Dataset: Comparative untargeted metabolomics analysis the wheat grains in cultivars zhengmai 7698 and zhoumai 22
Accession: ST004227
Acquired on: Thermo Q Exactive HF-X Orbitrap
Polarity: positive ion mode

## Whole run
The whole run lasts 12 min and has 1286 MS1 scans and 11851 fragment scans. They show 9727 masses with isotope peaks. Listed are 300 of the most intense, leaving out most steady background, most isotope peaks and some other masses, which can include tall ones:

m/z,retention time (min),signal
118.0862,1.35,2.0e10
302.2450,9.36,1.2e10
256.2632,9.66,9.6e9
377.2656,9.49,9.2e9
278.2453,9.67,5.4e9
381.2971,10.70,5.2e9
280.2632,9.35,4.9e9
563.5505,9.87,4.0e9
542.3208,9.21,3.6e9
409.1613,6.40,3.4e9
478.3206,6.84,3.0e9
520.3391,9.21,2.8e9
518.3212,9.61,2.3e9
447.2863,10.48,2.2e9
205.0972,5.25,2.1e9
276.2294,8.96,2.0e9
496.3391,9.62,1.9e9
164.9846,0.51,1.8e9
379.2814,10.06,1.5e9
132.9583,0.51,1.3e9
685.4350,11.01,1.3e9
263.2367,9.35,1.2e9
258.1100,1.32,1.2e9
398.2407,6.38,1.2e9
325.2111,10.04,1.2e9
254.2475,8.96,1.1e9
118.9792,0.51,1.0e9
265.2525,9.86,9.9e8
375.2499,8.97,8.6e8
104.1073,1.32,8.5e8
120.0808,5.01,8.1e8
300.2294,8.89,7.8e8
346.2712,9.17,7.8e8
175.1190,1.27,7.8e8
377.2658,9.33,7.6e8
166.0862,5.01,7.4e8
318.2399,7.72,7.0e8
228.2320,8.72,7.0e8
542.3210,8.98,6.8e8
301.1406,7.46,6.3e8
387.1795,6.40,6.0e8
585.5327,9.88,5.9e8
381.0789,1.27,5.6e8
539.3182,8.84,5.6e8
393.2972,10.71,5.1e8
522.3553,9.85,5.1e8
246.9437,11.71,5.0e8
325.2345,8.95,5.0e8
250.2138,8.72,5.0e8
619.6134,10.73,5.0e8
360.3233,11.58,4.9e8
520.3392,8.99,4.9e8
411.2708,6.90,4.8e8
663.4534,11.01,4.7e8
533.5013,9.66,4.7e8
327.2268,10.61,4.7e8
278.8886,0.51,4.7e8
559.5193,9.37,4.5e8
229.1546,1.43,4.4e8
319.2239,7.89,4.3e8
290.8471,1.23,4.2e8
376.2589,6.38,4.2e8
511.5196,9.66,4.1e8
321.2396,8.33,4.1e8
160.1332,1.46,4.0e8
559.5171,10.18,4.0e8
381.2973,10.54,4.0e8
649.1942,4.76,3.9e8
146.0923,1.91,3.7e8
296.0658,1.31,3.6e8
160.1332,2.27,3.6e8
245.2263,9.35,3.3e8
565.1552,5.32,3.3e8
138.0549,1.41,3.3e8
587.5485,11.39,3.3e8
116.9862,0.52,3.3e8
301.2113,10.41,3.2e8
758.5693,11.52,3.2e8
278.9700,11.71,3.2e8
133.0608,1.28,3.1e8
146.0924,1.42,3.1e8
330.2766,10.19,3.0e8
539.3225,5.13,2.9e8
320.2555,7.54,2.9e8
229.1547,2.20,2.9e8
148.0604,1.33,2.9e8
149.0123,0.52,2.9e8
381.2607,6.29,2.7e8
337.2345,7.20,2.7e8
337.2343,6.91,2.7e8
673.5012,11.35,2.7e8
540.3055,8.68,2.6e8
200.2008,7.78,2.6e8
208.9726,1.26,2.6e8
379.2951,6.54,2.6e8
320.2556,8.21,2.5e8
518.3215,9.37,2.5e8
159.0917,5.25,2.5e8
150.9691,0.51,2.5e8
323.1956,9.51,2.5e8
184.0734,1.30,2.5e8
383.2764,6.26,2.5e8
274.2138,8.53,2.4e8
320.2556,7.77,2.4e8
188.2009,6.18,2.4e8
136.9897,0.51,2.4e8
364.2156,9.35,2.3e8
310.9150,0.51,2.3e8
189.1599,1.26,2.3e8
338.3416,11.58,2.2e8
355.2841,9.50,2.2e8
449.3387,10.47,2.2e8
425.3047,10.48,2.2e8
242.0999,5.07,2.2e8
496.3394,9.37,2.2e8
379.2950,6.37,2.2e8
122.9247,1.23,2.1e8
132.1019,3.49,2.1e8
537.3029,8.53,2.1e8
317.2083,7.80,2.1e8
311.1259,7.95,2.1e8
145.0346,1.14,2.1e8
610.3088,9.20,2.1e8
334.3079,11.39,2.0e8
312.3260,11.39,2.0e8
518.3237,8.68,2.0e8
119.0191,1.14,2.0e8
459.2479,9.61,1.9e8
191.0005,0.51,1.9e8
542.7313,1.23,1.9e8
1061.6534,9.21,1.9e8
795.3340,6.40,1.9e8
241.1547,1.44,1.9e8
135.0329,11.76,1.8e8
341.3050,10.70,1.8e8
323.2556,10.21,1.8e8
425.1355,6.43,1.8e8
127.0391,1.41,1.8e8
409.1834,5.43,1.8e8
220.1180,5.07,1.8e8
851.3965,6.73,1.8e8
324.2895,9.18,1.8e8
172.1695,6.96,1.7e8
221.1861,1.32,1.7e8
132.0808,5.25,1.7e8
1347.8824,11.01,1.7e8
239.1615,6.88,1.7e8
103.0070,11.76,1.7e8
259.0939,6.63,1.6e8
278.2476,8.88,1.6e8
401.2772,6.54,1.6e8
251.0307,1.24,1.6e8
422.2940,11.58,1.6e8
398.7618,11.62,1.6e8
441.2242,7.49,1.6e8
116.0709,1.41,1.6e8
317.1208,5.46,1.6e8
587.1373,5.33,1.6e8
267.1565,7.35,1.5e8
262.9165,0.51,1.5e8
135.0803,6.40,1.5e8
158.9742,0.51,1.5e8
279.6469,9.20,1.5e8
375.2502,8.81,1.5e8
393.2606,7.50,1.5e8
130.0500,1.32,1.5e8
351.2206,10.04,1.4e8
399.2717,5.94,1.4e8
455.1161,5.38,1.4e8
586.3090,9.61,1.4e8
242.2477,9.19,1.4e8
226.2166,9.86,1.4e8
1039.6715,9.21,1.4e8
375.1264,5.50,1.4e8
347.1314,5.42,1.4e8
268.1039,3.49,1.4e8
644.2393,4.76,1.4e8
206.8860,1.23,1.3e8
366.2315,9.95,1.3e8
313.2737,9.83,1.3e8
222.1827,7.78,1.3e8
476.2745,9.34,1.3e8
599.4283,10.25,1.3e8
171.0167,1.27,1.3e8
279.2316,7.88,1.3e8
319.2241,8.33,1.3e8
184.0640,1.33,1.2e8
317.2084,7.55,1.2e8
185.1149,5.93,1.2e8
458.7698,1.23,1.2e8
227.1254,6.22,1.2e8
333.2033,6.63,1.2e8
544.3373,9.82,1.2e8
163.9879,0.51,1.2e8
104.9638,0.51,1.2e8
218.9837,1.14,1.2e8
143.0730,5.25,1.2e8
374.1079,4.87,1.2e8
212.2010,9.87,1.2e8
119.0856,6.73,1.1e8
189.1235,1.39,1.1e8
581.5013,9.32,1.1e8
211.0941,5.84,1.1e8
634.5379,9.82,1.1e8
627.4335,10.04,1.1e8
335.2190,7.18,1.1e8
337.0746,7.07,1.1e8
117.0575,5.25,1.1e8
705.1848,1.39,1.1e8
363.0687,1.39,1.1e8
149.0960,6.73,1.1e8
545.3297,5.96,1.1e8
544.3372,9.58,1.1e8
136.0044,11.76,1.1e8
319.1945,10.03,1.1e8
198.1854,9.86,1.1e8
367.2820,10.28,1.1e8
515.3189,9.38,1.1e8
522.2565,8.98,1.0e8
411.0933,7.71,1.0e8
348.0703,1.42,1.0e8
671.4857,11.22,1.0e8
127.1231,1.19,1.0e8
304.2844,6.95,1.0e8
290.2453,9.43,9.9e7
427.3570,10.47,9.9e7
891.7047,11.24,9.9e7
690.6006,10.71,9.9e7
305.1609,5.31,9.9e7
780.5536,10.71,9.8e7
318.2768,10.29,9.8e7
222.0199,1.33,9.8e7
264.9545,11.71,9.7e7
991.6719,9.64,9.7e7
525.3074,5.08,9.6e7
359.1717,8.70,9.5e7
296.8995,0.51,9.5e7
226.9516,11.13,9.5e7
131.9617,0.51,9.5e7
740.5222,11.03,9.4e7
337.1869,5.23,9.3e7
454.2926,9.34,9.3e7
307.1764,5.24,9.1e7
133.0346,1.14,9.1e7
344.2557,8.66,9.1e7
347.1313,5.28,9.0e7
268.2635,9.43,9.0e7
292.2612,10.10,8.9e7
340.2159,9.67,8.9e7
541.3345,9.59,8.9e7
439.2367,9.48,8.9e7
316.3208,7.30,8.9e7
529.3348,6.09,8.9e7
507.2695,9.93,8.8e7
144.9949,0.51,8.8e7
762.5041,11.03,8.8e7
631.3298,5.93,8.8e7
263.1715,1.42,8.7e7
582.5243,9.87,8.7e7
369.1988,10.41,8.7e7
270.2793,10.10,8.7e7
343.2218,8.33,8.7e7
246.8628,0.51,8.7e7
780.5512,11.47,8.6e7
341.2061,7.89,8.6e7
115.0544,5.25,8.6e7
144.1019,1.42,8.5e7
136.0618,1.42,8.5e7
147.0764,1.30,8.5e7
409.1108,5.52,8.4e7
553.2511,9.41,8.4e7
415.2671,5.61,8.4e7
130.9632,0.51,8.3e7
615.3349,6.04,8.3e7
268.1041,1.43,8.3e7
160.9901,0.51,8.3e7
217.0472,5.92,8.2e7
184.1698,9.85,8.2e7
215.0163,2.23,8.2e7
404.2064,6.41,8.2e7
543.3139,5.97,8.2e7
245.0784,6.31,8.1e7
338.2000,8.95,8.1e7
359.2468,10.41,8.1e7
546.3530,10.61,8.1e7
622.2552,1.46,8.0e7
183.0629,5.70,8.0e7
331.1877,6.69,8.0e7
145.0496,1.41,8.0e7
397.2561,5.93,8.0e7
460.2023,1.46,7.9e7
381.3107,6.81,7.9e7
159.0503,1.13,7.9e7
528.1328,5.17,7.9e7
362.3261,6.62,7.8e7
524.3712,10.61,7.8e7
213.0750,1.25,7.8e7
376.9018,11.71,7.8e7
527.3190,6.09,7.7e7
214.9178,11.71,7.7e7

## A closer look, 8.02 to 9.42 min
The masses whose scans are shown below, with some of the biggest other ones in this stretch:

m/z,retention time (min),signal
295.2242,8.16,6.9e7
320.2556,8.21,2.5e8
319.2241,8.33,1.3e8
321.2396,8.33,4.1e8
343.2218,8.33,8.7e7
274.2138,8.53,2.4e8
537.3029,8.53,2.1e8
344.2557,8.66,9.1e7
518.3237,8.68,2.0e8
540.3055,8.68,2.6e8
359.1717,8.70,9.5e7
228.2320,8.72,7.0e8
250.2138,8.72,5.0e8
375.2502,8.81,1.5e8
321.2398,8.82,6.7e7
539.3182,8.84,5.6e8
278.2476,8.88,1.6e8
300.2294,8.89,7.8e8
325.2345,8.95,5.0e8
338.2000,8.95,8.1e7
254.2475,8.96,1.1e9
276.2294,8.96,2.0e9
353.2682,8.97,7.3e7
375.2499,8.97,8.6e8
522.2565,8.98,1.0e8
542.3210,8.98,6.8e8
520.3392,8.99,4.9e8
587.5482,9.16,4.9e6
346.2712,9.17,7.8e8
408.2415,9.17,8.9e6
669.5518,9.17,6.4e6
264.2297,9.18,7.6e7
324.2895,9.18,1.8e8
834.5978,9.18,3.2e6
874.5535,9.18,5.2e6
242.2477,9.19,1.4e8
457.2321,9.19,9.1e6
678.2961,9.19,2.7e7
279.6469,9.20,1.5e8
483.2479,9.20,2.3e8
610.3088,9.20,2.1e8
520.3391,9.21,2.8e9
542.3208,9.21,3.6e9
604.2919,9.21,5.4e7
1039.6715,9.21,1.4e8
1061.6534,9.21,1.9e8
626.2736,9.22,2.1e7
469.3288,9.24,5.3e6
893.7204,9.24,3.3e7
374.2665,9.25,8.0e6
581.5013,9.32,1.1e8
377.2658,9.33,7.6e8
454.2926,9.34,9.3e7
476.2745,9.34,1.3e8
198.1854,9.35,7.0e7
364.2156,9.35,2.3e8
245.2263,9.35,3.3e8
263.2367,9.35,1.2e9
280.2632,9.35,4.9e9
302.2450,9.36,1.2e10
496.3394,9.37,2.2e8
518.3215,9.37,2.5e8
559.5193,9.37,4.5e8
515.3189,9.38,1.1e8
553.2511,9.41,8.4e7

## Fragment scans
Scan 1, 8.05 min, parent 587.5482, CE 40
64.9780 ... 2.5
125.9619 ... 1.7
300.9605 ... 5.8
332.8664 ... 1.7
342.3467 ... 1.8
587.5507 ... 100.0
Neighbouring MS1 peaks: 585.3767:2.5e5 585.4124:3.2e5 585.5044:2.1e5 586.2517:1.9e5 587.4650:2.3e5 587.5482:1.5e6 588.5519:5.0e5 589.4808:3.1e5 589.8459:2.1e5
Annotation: Reads as inorganic or metal-containing ion.

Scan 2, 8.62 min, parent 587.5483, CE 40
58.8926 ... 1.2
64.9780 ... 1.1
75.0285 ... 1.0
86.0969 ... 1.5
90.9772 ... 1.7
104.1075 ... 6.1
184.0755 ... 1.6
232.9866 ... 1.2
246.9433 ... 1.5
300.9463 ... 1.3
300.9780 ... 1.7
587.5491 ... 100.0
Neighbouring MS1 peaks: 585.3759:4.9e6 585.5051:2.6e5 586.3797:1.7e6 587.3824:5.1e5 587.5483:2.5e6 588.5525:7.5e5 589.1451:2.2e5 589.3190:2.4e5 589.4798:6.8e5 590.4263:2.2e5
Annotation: By mass alone: 104.1075 C5H14NO+, 86.0969 C5H12N+. Commonly read as 104.1075 (choline), though other structures fit.

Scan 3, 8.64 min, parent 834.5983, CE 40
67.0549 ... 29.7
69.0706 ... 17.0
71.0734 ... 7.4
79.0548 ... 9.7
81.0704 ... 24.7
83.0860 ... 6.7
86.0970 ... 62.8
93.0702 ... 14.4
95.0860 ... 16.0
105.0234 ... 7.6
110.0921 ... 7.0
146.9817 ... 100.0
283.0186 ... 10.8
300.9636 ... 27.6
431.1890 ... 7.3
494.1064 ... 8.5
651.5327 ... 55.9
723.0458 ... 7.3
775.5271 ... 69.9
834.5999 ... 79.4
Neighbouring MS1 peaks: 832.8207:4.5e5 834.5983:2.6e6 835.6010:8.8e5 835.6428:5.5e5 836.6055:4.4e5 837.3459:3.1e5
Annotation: Likely formula C46H86NO8P ([M+Na]+, ion C46H86NNaO8P+). Likely class: Glycerophospholipids.
Fragment ions:
- 67.0549 C5H7+
- 69.0706 C5H9+
- 79.0548 C6H7+
- 81.0704 C6H9+
- 83.0860 C6H11+
- 86.0970 C5H12N+
- 93.0702 C7H9+
- 95.0860 C7H11+
- 146.9817 C2H5NaO4P+
- 775.5271 C43H77NaO8P+
- 834.5999 C46H86NNaO8P+ (precursor)

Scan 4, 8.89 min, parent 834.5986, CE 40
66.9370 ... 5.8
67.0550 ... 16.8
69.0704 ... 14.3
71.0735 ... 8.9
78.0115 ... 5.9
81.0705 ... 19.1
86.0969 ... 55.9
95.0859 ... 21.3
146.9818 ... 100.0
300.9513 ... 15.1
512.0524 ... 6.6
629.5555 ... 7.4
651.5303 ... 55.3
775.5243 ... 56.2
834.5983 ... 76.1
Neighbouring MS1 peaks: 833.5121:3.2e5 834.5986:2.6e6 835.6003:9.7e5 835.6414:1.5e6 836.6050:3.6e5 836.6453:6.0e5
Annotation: Likely formula C46H86NO8P ([M+Na]+, ion C46H86NNaO8P+). Likely class: Glycerophospholipids.
Fragment ions:
- 67.0550 C5H7+
- 69.0704 C5H9+
- 81.0705 C6H9+
- 86.0969 C5H12N+
- 95.0859 C7H11+
- 146.9818 C2H5NaO4P+
- 775.5243 C43H77NaO8P+
- 834.5983 C46H86NNaO8P+ (precursor)

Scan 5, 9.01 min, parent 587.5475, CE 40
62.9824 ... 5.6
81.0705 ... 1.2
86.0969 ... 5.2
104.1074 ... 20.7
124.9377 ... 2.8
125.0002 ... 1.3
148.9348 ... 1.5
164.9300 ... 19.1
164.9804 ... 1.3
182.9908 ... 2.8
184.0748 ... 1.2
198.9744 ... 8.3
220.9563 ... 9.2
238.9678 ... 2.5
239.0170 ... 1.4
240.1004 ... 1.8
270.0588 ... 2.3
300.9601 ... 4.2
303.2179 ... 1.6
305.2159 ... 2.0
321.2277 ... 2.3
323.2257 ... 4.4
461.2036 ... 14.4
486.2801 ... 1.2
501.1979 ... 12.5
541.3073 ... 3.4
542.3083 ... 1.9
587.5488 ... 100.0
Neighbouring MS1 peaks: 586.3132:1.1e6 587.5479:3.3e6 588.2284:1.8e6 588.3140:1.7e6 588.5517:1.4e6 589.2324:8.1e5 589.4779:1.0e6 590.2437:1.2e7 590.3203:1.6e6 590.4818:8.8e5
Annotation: By mass alone: 104.1074 C5H14NO+, 86.0969 C5H12N+, 81.0705 C6H9+. Commonly read as 104.1074 (choline), though other structures fit.

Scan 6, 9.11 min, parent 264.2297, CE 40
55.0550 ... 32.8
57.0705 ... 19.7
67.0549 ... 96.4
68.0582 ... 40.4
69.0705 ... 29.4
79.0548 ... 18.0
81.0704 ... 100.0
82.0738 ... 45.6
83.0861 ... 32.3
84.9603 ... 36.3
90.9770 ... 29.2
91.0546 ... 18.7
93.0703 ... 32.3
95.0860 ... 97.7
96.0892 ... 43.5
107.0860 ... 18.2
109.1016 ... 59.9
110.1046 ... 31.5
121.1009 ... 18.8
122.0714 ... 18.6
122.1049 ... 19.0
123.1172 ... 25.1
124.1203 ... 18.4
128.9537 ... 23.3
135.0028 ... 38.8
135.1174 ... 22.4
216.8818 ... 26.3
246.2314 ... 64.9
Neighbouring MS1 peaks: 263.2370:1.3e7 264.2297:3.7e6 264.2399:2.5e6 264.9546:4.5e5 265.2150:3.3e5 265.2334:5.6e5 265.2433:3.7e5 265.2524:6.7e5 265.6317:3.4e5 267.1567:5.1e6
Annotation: By mass alone: 83.0861 C6H11+, 69.0705 C5H9+, 57.0705 C4H9+, 55.0550 C4H7+.

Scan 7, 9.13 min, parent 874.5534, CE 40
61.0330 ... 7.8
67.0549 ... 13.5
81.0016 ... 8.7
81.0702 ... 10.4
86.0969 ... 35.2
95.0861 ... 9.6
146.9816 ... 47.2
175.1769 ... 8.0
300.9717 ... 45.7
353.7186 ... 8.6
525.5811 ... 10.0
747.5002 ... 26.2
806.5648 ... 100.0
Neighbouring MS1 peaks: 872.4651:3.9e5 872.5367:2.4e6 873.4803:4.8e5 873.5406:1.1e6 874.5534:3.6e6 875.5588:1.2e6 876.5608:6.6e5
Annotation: By mass alone: 95.0861 C7H11+, 86.0969 C5H12N+, 81.0702 C6H9+, 67.0549 C5H7+. Commonly read as 86.0969 (leucine or isoleucine immonium), though other structures fit.

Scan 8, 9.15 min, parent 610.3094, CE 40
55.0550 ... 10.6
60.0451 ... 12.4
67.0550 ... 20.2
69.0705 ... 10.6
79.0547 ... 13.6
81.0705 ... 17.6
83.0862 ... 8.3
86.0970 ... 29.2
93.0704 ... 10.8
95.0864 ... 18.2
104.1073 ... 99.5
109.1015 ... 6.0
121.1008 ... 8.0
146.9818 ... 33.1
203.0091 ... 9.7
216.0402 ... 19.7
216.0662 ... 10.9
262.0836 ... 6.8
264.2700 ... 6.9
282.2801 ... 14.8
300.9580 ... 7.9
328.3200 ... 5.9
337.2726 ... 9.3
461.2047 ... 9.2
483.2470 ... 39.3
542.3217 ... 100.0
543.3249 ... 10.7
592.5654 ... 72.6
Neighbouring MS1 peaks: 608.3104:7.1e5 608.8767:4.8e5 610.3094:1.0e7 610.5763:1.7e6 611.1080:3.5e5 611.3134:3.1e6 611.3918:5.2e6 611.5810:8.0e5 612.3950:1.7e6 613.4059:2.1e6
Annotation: By mass alone: 109.1015 C8H13+, 104.1073 C5H14NO+, 95.0864 C7H11+, 93.0704 C7H9+, 86.0970 C5H12N+, 83.0862 C6H11+, 81.0705 C6H9+, 79.0547 C6H7+, 69.0705 C5H9+, 67.0550 C5H7+, 60.0451 C2H6NO+, 55.0550 C4H7+. Commonly read as 104.1073 (choline), 86.0970 (leucine or isoleucine immonium), though other structures fit.

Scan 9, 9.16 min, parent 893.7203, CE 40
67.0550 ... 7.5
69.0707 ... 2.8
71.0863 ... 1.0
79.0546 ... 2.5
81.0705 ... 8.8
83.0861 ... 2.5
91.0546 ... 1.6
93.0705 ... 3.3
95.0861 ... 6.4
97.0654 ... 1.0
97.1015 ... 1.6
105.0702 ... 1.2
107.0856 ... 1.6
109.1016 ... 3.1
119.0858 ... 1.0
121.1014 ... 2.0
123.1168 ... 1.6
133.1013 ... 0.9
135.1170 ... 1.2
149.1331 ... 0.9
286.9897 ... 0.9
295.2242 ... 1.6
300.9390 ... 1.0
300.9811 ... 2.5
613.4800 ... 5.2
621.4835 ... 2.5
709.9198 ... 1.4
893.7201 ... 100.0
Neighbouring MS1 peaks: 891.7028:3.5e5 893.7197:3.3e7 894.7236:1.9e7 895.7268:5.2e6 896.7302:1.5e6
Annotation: Tentative composition C55H98NaO7+.
Fragment ions:
- 67.0550 C5H7+
- 69.0707 C5H9+
- 71.0863 C5H11+
- 79.0546 C6H7+
- 81.0705 C6H9+
- 83.0861 C6H11+
- 91.0546 C7H7+
- 93.0705 C7H9+
- 95.0861 C7H11+
- 97.0654 C6H9O+
- 97.1015 C7H13+
- 105.0702 C8H9+
- 107.0856 C8H11+
- 109.1016 C8H13+
- 119.0858 C9H11+
- 121.1014 C9H13+
- 123.1168 C9H15+
- 133.1013 C10H13+
- 135.1170 C10H15+
- 149.1331 C11H17+
- 295.2242 C16H32NaO3+
- 613.4800 C37H66NaO5+
- 893.7201 C55H98NaO7+ (precursor)

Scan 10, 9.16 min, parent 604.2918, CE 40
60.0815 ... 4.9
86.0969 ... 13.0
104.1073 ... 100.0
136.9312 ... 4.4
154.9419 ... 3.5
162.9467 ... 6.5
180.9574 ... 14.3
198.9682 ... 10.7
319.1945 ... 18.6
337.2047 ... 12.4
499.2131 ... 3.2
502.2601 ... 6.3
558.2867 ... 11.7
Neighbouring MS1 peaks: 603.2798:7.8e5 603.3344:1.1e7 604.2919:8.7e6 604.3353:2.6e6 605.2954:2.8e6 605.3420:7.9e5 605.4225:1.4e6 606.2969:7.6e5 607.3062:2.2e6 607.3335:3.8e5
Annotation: Neutral losses: CH2O2 to 558.2867. By mass alone: 104.1073 C5H14NO+, 86.0969 C5H12N+. Commonly read as 104.1073 (choline), though other structures fit.

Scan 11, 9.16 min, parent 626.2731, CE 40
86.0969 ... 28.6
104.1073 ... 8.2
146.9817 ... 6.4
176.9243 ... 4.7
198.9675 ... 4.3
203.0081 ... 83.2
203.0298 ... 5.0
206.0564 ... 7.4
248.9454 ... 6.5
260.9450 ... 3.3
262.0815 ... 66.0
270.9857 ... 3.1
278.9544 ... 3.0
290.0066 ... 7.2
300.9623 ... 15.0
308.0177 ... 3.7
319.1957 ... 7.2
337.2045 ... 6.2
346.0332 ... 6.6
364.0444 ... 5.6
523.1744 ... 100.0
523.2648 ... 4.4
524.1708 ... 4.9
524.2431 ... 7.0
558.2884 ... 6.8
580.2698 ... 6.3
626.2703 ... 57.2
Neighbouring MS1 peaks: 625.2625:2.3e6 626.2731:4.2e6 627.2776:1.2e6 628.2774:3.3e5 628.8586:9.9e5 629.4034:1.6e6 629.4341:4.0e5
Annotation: Formula candidates: C25H50NNaO11PS+, score 0.11. By mass alone: 104.1073 C5H14NO+, 86.0969 C5H12N+. Commonly read as 86.0969 (leucine or isoleucine immonium), though other structures fit.

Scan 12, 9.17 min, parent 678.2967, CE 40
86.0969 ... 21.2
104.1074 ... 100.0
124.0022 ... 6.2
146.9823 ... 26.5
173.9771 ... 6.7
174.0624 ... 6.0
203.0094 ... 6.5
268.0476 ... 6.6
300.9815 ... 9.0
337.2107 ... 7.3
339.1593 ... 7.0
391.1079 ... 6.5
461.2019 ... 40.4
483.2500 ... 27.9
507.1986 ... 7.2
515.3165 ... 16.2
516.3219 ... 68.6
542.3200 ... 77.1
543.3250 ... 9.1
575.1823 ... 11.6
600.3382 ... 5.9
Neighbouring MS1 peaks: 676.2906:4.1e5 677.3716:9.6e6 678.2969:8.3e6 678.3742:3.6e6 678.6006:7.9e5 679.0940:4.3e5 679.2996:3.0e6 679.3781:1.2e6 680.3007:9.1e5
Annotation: By mass alone: 104.1074 C5H14NO+, 86.0969 C5H12N+. Commonly read as 104.1074 (choline), 86.0969 (leucine or isoleucine immonium), though other structures fit.

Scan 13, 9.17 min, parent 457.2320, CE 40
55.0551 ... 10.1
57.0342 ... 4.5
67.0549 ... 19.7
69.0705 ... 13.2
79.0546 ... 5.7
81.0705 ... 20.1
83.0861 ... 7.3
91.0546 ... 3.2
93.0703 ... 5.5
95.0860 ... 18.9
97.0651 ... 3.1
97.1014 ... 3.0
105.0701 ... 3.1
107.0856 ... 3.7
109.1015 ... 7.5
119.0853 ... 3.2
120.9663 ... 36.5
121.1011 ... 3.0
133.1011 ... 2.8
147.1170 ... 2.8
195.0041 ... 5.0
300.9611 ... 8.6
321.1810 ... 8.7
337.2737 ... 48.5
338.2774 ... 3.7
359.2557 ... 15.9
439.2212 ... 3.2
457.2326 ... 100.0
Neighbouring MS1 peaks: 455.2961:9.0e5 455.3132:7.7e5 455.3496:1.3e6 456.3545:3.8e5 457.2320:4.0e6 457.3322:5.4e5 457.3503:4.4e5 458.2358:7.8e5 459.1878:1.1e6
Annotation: The ion is C21H39NaO7P+. Likely class: Glycerophospholipids.
Fragment ions:
- 55.0551 C4H7+
- 57.0342 C3H5O+
- 67.0549 C5H7+
- 69.0705 C5H9+
- 79.0546 C6H7+
- 81.0705 C6H9+
- 83.0861 C6H11+
- 91.0546 C7H7+
- 93.0703 C7H9+
- 95.0860 C7H11+
- 97.0651 C6H9O+
- 97.1014 C7H13+
- 105.0701 C8H9+
- 107.0856 C8H11+
- 109.1015 C8H13+
- 119.0853 C9H11+
- 121.1011 C9H13+
- 133.1011 C10H13+
- 147.1170 C11H15+
- 195.0041 C3H9NaO6P+
- 321.1810 C13H31NaO5P+
- 359.2557 C21H36NaO3+
- 457.2326 C21H39NaO7P+ (precursor)

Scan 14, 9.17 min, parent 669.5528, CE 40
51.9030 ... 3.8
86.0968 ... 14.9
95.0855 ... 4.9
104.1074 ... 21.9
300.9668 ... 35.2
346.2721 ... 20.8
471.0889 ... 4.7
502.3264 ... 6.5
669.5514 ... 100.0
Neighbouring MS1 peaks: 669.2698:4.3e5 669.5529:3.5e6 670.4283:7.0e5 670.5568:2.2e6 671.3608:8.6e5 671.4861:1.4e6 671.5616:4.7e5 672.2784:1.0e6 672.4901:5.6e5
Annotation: By mass alone: 104.1074 C5H14NO+, 95.0855 C7H11+, 86.0968 C5H12N+. Commonly read as 104.1074 (choline), 86.0968 (leucine or isoleucine immonium), though other structures fit.

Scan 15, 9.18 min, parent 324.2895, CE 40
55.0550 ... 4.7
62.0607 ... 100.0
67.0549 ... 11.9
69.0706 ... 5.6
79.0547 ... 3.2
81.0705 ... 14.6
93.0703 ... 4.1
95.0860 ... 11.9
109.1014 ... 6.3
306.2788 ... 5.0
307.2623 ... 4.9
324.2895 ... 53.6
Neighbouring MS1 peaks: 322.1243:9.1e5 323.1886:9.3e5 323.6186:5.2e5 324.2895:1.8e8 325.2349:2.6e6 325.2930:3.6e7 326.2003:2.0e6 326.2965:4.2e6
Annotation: Lipid NAE 18:2 (C20H37NO2, [M+H]+); chains and positions are not fixed.
Fragment ions:
- 55.0550 C4H7+
- 62.0607 C2H8NO+
- 67.0549 C5H7+
- 69.0706 C5H9+
- 81.0705 C6H9+
- 93.0703 C7H9+
- 95.0860 C7H11+
- 109.1014 C8H13+
- 306.2788 C20H36NO+
- 324.2895 C20H38NO2+ (precursor)

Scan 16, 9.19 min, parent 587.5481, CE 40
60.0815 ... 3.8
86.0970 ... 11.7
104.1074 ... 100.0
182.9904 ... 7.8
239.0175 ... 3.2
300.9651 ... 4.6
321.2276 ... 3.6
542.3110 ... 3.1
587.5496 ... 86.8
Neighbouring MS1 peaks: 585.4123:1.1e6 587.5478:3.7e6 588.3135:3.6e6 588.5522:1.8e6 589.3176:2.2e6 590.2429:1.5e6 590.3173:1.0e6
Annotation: By mass alone: 104.1074 C5H14NO+, 86.0970 C5H12N+. Commonly read as 104.1074 (choline), though other structures fit.

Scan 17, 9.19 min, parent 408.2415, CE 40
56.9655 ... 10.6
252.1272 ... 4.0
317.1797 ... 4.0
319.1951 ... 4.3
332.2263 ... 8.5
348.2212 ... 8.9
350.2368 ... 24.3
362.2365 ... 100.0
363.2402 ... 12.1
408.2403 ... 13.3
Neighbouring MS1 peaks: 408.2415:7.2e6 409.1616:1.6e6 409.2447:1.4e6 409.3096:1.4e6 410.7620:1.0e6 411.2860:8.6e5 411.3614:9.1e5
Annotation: Formula candidates: C19H38NO6S+, score 0.40. Neutral losses: CH2O2 to 362.2365.

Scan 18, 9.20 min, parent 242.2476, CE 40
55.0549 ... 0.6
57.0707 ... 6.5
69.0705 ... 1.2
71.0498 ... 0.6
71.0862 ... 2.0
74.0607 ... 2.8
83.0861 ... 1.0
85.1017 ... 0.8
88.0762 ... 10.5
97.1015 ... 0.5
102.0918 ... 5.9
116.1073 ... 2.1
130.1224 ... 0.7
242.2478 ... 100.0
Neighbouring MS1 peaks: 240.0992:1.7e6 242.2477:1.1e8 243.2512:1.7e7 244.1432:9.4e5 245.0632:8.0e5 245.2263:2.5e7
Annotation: Tentatively Pentadecanamide, CCCCCCCCCCCCCCC(N)=O or a related isomer (C15H31NO, [M+H]+). Likely class: Fatty Acyls.
Possible structures for C15H31NO [M+H]+ (probability):
- Pentadecanamide, CCCCCCCCCCCCCCC(N)=O: 29%
- none of these: 71%
Fragment ions:
- 55.0549 C4H7+
- 57.0707 C4H9+
- 69.0705 C5H9+
- 71.0498 C4H7O+
- 71.0862 C5H11+
- 74.0607 C3H8NO+
- 83.0861 C6H11+
- 85.1017 C6H13+
- 88.0762 C4H10NO+
- 97.1015 C7H13+
- 102.0918 C5H12NO+
- 116.1073 C6H14NO+
- 130.1224 C7H16NO+
- 242.2478 C15H32NO+ (precursor)

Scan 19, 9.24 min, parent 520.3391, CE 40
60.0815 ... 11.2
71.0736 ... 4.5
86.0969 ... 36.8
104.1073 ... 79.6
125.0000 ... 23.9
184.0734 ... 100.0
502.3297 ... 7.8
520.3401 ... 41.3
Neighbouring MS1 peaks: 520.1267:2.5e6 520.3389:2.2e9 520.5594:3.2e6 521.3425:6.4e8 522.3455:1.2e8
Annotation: Lipid: LPC 18:2 (C26H50NO7P, [M+H]+). Double-bond position and branching are not determined.
Fragment ions:
- 60.0815 C3H10N+
- 86.0969 C5H12N+
- 104.1073 C5H14NO+
- 125.0000 C2H6O4P+
- 184.0734 C5H15NO4P+
- 502.3297 C26H49NO6P+
- 520.3401 C26H51NO7P+ (precursor)

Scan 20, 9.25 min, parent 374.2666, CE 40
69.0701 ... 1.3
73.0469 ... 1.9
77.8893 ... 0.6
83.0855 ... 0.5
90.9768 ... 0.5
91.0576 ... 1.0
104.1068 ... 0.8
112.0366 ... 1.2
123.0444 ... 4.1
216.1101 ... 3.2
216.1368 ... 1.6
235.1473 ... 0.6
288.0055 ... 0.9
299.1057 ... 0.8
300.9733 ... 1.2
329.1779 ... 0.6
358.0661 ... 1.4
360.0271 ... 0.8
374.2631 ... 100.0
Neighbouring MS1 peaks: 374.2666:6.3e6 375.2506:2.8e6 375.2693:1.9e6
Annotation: By mass alone: 123.0444 C7H7O2+, 104.1068 C5H14NO+, 83.0855 C6H11+, 69.0701 C5H9+. Commonly read as 104.1068 (choline), though other structures fit.

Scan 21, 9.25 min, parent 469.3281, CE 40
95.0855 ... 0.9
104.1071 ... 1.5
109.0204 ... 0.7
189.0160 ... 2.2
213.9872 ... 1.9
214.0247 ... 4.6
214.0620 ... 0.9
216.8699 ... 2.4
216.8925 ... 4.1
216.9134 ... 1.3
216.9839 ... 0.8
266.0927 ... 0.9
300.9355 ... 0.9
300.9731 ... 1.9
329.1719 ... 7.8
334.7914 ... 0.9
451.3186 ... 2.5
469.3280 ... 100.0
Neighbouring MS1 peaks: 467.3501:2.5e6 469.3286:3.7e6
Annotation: Tentative composition C28H46NaO4+.

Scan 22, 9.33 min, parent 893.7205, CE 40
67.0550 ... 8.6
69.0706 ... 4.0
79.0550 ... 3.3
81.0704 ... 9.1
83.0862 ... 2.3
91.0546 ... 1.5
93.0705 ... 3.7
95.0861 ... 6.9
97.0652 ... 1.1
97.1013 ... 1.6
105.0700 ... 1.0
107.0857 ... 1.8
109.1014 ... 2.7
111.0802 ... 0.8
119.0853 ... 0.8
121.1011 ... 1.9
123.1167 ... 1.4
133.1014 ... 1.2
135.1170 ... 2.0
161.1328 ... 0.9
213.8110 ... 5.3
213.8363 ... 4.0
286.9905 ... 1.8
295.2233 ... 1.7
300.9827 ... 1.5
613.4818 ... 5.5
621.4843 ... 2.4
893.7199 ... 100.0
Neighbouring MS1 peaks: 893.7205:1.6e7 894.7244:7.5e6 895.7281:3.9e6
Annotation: Tentative composition C55H98NaO7+.
Fragment ions:
- 67.0550 C5H7+
- 69.0706 C5H9+
- 79.0550 C6H7+
- 81.0704 C6H9+
- 83.0862 C6H11+
- 91.0546 C7H7+
- 93.0705 C7H9+
- 95.0861 C7H11+
- 97.0652 C6H9O+
- 97.1013 C7H13+
- 105.0700 C8H9+
- 107.0857 C8H11+
- 109.1014 C8H13+
- 111.0802 C7H11O+
- 119.0853 C9H11+
- 121.1011 C9H13+
- 123.1167 C9H15+
- 133.1014 C10H13+
- 135.1170 C10H15+
- 161.1328 C12H17+
- 613.4818 C37H66NaO5+
- 893.7199 C55H98NaO7+ (precursor)

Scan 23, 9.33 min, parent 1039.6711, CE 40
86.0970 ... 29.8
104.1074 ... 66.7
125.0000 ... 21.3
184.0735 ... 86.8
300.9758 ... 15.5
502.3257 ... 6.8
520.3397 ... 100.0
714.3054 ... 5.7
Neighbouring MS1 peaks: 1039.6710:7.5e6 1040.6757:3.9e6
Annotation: Elutes with scan 19, and the two masses fit one molecule, C26H50NO7P, as [M+H]+ there and [2M+H]+ here. That would make the ion C52H101N2O14P2+.
Fragment ions:
- 86.0970 C5H12N+
- 104.1074 C5H14NO+
- 125.0000 C2H6O4P+
- 184.0735 C5H15NO4P+
- 300.9758 C10H6O9P+
- 714.3054 C30H54NO14P2+

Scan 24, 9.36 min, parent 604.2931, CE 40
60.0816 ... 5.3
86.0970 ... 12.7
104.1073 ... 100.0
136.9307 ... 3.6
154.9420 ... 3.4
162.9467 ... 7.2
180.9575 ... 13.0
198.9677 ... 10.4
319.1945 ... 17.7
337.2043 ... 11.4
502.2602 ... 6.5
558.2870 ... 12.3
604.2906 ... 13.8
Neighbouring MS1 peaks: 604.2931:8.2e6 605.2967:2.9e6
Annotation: By mass alone: 104.1073 C5H14NO+, 86.0970 C5H12N+, 60.0816 C3H10N+. Commonly read as 104.1073 (choline), though other structures fit.

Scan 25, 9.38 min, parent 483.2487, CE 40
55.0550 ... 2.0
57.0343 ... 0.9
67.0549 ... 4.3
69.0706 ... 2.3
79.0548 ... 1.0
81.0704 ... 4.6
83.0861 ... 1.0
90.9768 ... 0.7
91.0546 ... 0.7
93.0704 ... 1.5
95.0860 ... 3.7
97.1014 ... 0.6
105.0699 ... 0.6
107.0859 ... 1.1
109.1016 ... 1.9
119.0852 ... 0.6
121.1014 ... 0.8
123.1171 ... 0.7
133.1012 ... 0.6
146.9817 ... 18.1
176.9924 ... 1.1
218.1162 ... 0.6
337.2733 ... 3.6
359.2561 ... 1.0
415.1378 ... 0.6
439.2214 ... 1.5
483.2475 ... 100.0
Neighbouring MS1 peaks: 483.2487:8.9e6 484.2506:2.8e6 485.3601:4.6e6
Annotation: Formula candidates: C23H41NaO7P+, score 0.57. Top candidate: [M+Na]+ of C23H41O7P. Assuming C23H41NaO7P+: fragment formulas: 439.2214 C21H37NaO6P+, 359.2561 C21H36NaO3+, 176.9924 C3H7NaO5P+, 146.9817 C2H5NaO4P+, 121.1014 C9H13+, 109.1016 C8H13+, 107.0859 C8H11+, 95.0860 C7H11+, 93.0704 C7H9+, 83.0861 C6H11+, 81.0704 C6H9+, 79.0548 C6H7+, 69.0706 C5H9+, 67.0549 C5H7+, 57.0343 C3H5O+, 55.0550 C4H7+.

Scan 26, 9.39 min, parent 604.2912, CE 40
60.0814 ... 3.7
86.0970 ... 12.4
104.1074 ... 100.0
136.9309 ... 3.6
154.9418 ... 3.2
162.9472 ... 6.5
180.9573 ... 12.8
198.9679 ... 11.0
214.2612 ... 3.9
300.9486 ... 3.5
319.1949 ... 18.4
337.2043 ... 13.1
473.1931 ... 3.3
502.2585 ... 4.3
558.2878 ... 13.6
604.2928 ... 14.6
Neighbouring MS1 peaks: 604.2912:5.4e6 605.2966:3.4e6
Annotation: Formula candidates: C30H47NNaO8S+, score 0.09. Neutral losses: CH2O2 to 558.2878. By mass alone: 104.1074 C5H14NO+, 86.0970 C5H12N+. Commonly read as 104.1074 (choline), though other structures fit.

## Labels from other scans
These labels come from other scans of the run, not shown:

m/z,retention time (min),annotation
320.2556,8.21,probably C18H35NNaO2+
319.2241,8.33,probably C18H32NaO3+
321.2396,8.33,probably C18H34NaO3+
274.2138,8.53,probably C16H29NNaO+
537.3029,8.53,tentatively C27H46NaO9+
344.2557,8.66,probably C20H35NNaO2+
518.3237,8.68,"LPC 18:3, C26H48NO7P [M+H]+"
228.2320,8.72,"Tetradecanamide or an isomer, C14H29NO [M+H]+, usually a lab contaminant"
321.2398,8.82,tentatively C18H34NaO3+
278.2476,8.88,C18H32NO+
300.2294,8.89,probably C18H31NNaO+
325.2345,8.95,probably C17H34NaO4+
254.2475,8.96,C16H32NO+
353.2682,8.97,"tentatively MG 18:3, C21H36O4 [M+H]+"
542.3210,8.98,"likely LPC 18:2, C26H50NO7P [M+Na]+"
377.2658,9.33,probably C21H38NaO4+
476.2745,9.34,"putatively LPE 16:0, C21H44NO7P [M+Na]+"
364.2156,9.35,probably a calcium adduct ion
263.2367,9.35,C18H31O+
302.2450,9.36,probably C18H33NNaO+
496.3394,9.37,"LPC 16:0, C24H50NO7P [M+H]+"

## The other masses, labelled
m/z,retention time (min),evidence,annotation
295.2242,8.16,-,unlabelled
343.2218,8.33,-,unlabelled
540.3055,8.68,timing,probably [M+Na]+ of the molecule that gives 518.3237 (LPC 18:3)
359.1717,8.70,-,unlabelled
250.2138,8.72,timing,"probably [M+Na]+ of the molecule that gives 228.2320 (Tetradecanamide or an isomer), usually a lab contaminant"
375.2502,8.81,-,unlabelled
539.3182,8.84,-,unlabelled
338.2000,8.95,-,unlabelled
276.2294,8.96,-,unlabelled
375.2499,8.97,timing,probably [M+Na]+ of the molecule that gives 353.2682 (tentatively MG 18:3)
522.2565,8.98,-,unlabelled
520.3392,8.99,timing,probably [M+H]+ of the molecule that gives 542.3210 (likely LPC 18:2)
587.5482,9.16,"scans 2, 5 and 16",unlabelled
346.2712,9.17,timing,probably [M+Na]+ of the molecule that gives 324.2895 (NAE 18:2)
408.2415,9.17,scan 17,unlabelled
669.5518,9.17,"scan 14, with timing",probably [2M+Na]+ of the molecule that gives 324.2895 (NAE 18:2)
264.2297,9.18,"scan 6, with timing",probably [M+Na]+ of the molecule that gives 242.2477 (tentatively Pentadecanamide or an isomer)
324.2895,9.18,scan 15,"NAE 18:2, C20H37NO2 [M+H]+"
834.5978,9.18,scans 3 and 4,probably C46H86NO8P [M+Na]+
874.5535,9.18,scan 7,unlabelled
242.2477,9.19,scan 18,"tentatively Pentadecanamide or an isomer, C15H31NO [M+H]+"
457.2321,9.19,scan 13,C21H39NaO7P+
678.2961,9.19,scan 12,unlabelled
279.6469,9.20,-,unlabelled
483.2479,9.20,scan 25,unlabelled
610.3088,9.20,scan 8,unlabelled
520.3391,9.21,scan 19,"LPC 18:2, C26H50NO7P [M+H]+"
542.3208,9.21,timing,probably [M+Na]+ of the molecule that gives 520.3391 (LPC 18:2)
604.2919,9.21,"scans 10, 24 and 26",unlabelled
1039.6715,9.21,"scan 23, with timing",probably [2M+H]+ of the molecule that gives 520.3391 (LPC 18:2)
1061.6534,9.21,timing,probably [2M+Na]+ of the molecule that gives 520.3391 (LPC 18:2)
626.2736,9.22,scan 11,unlabelled
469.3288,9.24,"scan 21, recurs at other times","tentatively C28H46NaO4+ (perhaps background, or a peak's tail)"
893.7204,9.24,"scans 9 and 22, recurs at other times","tentatively C55H98NaO7+ (perhaps background, or a peak's tail)"
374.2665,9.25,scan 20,unlabelled
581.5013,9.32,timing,probably [2M+Na]+ of the molecule that gives 302.2450 (C18H33NO)
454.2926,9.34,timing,probably [M+H]+ of the molecule that gives 476.2745 (putatively LPE 16:0)
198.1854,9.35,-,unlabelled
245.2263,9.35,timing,probably [M+H-H2O]+ of the molecule that gives 263.2367 (C18H30O)
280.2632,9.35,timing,probably [M+H]+ of the molecule that gives 302.2450 (C18H33NO)
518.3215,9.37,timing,probably [M+Na]+ of the molecule that gives 496.3394 (LPC 16:0)
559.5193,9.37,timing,probably [2M+H]+ of the molecule that gives 302.2450 (C18H33NO)
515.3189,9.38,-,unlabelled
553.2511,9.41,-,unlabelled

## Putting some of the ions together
- At 8.68 min, 2 masses probably come from one molecule, LPC 18:3 (C26H48NO7P): 518.3237 [M+H]+ and 540.3055 [M+Na]+.
- At 8.72 min, 2 masses probably come from one molecule, Tetradecanamide or an isomer (C14H29NO), usually a lab contaminant: 228.2320 [M+H]+ and 250.2138 [M+Na]+.
- At 8.97 min, 2 masses probably come from one molecule, tentatively MG 18:3 (C21H36O4): 353.2682 [M+H]+ and 375.2499 [M+Na]+.
- At 8.98 min, 2 masses probably come from one molecule, likely LPC 18:2 (C26H50NO7P): 542.3210 [M+Na]+ and 520.3392 [M+H]+.
- At 9.18 min, 3 masses probably come from one molecule, NAE 18:2 (C20H37NO2): 324.2895 [M+H]+, 346.2712 [M+Na]+ and 669.5518 [2M+Na]+.
- At 9.19 min, 2 masses probably come from one molecule, tentatively Pentadecanamide or an isomer (C15H31NO): 242.2477 [M+H]+ and 264.2297 [M+Na]+.
- At 9.21 min, 4 masses probably come from one molecule, LPC 18:2 (C26H50NO7P): 520.3391 [M+H]+, 542.3208 [M+Na]+, 1039.6715 [2M+H]+ and 1061.6534 [2M+Na]+.
- At 9.34 min, 2 masses probably come from one molecule, putatively LPE 16:0 (C21H44NO7P): 476.2745 [M+Na]+ and 454.2926 [M+H]+.
- At 9.35 min, 2 masses probably come from one molecule, C18H30O: 263.2367 [M+H]+ and 245.2263 [M+H-H2O]+.
- At 9.36 min, 4 masses probably come from one molecule, C18H33NO: 302.2450 [M+Na]+, 280.2632 [M+H]+, 559.5193 [2M+H]+ and 581.5013 [2M+Na]+.
- At 9.37 min, 2 masses probably come from one molecule, LPC 16:0 (C24H50NO7P): 496.3394 [M+H]+ and 518.3215 [M+Na]+.